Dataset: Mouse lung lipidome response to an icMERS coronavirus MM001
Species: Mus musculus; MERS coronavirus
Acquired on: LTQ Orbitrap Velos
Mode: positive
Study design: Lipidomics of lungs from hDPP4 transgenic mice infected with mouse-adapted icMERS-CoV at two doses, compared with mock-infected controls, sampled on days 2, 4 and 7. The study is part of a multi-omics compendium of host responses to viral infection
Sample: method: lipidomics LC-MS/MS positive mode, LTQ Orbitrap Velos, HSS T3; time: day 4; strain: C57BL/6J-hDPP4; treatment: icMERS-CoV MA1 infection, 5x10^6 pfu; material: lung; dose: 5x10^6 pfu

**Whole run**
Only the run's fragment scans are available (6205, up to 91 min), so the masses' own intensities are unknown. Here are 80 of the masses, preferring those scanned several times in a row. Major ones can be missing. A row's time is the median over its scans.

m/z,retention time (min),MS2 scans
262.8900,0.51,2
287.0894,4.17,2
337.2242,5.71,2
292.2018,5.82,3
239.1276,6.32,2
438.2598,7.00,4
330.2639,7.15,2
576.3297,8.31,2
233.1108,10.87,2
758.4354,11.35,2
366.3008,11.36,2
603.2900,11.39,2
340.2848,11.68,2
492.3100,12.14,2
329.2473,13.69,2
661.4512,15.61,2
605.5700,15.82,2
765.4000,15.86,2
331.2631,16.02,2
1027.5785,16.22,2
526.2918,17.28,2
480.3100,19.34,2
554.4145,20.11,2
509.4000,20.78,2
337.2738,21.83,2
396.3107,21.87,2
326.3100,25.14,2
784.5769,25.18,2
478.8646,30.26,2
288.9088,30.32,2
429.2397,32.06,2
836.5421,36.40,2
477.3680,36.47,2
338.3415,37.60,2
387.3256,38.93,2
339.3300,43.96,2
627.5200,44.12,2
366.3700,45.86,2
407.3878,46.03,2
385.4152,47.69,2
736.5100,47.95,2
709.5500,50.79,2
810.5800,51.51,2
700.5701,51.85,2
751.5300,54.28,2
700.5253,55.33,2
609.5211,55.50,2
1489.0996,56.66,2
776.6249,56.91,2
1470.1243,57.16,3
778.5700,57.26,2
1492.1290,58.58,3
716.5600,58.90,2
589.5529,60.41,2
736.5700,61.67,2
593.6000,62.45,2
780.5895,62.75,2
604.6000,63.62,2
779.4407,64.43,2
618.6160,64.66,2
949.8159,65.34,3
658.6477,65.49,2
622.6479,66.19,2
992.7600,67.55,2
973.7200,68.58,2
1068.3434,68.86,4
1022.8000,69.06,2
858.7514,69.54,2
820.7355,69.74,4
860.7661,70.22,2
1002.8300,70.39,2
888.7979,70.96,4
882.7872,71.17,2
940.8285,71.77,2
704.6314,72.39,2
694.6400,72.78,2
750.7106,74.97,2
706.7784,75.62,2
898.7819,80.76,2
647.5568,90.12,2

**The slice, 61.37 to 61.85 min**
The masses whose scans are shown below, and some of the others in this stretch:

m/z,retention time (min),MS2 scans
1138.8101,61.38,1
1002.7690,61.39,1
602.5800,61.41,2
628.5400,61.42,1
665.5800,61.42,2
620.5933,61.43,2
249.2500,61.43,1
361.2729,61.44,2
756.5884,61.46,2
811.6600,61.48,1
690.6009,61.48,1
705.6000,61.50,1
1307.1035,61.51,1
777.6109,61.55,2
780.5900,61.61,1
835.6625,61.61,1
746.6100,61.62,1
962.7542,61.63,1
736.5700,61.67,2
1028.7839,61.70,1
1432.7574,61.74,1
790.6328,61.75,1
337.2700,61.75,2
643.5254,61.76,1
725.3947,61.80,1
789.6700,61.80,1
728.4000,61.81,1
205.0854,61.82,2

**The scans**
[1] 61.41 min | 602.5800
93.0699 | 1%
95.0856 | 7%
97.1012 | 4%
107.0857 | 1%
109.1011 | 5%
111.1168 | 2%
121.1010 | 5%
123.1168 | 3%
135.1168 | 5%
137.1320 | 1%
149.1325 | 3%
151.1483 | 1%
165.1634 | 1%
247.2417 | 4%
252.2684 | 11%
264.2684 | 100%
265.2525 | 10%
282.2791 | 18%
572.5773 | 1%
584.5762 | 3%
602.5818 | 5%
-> By mass alone: 135.1168 C10H15+, 121.1010 C9H13+, 109.1011 C8H13+, 95.0856 C7H11+.

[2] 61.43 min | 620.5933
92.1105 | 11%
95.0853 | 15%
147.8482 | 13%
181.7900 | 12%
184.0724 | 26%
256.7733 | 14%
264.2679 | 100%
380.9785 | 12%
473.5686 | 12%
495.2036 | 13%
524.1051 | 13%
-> Tentative composition C40H78NO3+.

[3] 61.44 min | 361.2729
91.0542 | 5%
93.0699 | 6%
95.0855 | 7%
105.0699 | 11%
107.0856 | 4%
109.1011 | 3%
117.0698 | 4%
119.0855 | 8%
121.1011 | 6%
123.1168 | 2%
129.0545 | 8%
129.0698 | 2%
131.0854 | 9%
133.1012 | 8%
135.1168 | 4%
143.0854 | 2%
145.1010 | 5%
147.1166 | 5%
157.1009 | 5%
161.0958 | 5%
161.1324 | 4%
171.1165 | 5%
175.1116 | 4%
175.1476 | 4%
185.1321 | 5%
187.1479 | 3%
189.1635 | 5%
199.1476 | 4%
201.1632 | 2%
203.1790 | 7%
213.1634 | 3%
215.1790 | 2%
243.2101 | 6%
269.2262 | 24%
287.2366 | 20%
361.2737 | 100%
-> Probably MG 20:4, C23H38O4, as [M+H-H2O]+. Estimated probability 0.82.
Assigned peaks: 91.0542 C7H7+; 93.0699 C7H9+; 95.0855 C7H11+; 105.0699 C8H9+; 107.0856 C8H11+; 109.1011 C8H13+; 117.0698 C9H9+; 119.0855 C9H11+; 121.1011 C9H13+; 123.1168 C9H15+; 129.0545 C6H9O3+; 129.0698 C10H9+; 131.0854 C10H11+; 133.1012 C10H13+; 135.1168 C10H15+; 143.0854 C11H11+; 145.1010 C11H13+; 147.1166 C11H15+; 157.1009 C12H13+; 161.0958 C11H13O+; 161.1324 C12H17+; 171.1165 C13H15+; 175.1116 C12H15O+; 175.1476 C13H19+; 185.1321 C14H17+; 187.1479 C14H19+; 189.1635 C14H21+; 199.1476 C15H19+; 201.1632 C15H21+; 203.1790 C15H23+; 213.1634 C16H21+; 215.1790 C16H23+; 243.2101 C18H27+; 269.2262 C20H29+ loss of C3H8O3; 287.2366 C20H31O+ loss of C3H6O2; 361.2737 C23H37O3+ (precursor)

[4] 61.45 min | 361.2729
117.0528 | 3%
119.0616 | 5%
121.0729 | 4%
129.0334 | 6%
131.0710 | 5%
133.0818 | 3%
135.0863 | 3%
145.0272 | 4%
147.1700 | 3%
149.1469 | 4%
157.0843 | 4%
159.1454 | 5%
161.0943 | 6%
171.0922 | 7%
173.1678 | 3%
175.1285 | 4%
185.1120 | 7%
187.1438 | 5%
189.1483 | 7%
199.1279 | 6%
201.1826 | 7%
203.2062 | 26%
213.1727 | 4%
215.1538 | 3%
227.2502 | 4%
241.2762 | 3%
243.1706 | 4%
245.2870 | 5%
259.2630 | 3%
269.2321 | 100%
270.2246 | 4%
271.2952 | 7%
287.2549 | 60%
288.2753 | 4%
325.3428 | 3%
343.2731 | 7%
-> Tentative composition C23H37O3+. Much of the strong signal is not assigned to this ion.

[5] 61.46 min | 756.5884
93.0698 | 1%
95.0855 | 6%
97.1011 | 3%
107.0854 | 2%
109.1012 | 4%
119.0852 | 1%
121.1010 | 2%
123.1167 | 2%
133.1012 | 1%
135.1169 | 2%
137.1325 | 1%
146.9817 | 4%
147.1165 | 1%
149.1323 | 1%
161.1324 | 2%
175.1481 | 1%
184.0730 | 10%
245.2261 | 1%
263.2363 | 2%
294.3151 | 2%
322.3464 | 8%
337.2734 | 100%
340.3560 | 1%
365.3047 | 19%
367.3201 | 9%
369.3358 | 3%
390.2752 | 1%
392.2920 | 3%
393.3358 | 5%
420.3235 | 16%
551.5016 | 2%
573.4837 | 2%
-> The ion is C43H83NO7P+. Estimated probability 1.00.
Assigned peaks: 95.0855 C7H11+; 109.1012 C8H13+; 184.0730 C5H15NO4P+; 322.3464 C22H44N+; 337.2734 C21H37O3+; 365.3047 C23H41O3+; 367.3201 C23H43O3+; 393.3358 C25H45O3+; 420.3235 C22H47NO4P+

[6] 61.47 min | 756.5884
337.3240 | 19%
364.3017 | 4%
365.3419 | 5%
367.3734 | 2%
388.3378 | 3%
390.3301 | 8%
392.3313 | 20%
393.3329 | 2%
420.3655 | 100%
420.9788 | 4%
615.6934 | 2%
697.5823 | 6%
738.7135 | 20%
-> Tentative composition C43H83NO7P+.

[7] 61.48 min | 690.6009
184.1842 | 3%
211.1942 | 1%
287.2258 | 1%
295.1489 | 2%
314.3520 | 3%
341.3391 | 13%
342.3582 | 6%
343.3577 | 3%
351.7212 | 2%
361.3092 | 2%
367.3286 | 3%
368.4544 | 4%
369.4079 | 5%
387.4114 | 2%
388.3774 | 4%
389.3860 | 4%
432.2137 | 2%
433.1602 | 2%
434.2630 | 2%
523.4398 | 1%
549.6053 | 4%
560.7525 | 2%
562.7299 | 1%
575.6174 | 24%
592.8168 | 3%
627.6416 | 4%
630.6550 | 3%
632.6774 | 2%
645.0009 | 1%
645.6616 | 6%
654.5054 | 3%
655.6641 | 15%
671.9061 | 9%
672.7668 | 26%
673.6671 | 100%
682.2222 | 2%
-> The ion is C43H80NO5+. This scan alone may not settle the call. Much of the strong signal is not assigned to this ion.

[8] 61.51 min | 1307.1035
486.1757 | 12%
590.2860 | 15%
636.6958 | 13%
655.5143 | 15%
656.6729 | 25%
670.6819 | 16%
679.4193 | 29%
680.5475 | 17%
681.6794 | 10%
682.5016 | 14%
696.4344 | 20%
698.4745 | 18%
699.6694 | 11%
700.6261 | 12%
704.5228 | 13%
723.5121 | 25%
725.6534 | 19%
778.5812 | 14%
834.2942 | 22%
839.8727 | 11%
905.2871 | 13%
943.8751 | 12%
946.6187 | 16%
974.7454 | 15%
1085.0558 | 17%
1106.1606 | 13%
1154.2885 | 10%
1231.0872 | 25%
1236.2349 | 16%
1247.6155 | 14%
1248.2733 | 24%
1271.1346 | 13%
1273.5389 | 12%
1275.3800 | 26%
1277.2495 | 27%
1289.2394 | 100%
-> Tentative composition C82H148NO10+. Another ion of the same compound would help confirm this. Much of the strong signal is not assigned to this ion.

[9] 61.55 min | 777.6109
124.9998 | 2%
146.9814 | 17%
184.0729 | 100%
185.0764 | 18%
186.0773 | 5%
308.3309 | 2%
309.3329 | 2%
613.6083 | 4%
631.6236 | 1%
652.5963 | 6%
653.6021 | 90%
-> Tentatively the lipid PC 34:1 (C42H82NO8P, [M+NH4]+). This scan alone may not settle the call. Estimated probability 0.62.
Assigned peaks: 184.0729 C5H15NO4P+; 653.6021 C41H82O3P+

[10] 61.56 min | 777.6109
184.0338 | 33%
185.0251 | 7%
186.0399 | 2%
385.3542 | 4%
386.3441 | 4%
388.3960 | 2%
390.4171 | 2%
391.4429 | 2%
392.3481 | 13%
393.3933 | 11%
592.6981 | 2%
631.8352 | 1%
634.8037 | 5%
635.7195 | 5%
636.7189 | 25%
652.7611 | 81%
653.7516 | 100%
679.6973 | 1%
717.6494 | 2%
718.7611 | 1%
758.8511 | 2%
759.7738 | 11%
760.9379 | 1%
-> Tentative composition C42H86N2O8P+. Much of the strong signal is not assigned to this ion.

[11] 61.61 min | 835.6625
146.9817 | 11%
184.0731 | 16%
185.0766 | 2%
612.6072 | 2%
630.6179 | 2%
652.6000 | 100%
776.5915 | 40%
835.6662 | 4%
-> Likely formula C47H93N2O6P ([M+Na]+, ion C47H93N2NaO6P+). Estimated probability 0.96.
Assigned peaks: 146.9817 C2H5NaO4P+; 776.5915 C44H84NNaO6P+ loss of C3H9N; 835.6662 C47H93N2NaO6P+ (precursor)

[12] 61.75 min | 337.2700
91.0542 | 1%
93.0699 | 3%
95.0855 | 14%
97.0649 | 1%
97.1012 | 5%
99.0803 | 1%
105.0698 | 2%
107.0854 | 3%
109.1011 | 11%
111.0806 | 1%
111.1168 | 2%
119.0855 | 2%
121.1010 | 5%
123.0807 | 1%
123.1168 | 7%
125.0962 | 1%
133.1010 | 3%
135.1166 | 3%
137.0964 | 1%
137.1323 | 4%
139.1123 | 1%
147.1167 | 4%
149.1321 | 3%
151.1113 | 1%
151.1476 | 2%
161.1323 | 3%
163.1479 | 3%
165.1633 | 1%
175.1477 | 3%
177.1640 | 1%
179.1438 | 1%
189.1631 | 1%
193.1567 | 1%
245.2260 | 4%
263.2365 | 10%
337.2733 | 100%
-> Probably MG 18:2, C21H38O4, as [M+H-H2O]+. Estimated probability 0.72.
Assigned peaks: 91.0542 C7H7+; 93.0699 C7H9+; 95.0855 C7H11+; 97.0649 C6H9O+; 97.1012 C7H13+; 99.0803 C6H11O+; 105.0698 C8H9+; 107.0854 C8H11+; 109.1011 C8H13+; 111.0806 C7H11O+; 111.1168 C8H15+; 119.0855 C9H11+; 121.1010 C9H13+; 123.1168 C9H15+; 125.0962 C8H13O+; 133.1010 C10H13+; 135.1166 C10H15+; 137.0964 C9H13O+; 137.1323 C10H17+; 139.1123 C9H15O+; 147.1167 C11H15+; 149.1321 C11H17+; 151.1113 C10H15O+; 151.1476 C11H19+; 161.1323 C12H17+; 163.1479 C12H19+; 165.1633 C12H21+; 175.1477 C13H19+; 177.1640 C13H21+; 179.1438 C12H19O+; 189.1631 C14H21+; 245.2260 C18H29+ loss of C3H8O3; 263.2365 C18H31O+ loss of C3H6O2; 337.2733 C21H37O3+ (precursor)

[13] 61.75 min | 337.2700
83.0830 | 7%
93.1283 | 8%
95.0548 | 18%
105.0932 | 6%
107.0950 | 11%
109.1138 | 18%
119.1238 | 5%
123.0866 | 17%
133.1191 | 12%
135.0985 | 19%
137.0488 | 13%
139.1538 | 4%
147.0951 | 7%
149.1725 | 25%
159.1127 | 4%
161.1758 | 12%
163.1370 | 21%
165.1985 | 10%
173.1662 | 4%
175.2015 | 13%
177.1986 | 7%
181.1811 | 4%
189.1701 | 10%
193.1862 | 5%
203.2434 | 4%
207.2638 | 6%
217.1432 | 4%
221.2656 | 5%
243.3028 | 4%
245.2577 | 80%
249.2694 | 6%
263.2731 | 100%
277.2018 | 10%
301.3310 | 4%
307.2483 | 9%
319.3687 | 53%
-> The ion is C21H37O3+. This scan alone may not settle the call.

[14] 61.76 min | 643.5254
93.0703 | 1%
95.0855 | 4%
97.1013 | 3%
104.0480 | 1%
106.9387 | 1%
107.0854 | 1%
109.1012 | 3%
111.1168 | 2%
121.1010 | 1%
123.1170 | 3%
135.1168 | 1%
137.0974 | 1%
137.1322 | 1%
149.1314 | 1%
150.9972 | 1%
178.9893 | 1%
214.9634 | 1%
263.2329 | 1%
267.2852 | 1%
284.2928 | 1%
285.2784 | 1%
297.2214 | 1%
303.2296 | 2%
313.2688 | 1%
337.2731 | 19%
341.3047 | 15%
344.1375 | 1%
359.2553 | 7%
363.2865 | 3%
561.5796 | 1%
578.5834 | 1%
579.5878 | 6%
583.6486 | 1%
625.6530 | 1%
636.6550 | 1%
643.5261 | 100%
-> Tentative composition C39H72NaO5+.
Assigned peaks: 93.0703 C7H9+; 95.0855 C7H11+; 97.1013 C7H13+; 107.0854 C8H11+; 109.1012 C8H13+; 111.1168 C8H15+; 121.1010 C9H13+; 123.1170 C9H15+; 135.1168 C10H15+; 137.1322 C10H17+; 149.1314 C11H17+; 263.2329 C16H32NaO+; 285.2784 C18H37O2+; 341.3047 C21H41O3+; 359.2553 C21H36NaO3+; 643.5261 C39H72NaO5+ (precursor)

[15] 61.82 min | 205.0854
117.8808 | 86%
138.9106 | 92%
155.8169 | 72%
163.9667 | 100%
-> Tentative composition C12H13O3+.

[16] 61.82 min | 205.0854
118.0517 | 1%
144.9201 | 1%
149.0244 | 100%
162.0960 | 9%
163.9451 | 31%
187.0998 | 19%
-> Likely formula C12H12O3 ([M+H]+, ion C12H13O3+). Estimated probability 0.78.
Assigned peaks: 149.0244 C8H5O3+ loss of C4H8

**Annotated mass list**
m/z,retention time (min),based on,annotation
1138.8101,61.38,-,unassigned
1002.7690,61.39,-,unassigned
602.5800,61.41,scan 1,unassigned
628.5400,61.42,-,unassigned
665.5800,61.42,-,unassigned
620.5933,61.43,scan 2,tentatively C40H78NO3+
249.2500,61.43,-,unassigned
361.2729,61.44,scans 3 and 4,"likely MG 20:4, C23H38O4 [M+H-H2O]+"
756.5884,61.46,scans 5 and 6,C43H83NO7P+
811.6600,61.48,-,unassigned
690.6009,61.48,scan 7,probably C43H80NO5+ (the spectrum may be mixed)
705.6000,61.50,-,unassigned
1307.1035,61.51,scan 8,tentatively C82H148NO10+ (the spectrum may be mixed)
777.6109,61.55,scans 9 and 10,"tentatively PC 34:1, C42H82NO8P [M+NH4]+"
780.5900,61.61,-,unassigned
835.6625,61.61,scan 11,probably C47H93N2O6P [M+Na]+
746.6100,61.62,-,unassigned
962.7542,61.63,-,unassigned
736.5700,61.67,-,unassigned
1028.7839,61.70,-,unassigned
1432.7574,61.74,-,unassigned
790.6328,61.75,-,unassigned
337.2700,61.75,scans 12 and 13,"likely MG 18:2, C21H38O4 [M+H-H2O]+"
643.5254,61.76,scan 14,tentatively C39H72NaO5+
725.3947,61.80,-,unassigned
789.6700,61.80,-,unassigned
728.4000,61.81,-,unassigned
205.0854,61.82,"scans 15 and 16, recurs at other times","probably C12H12O3 [M+H]+ (perhaps background, or a peak's tail)"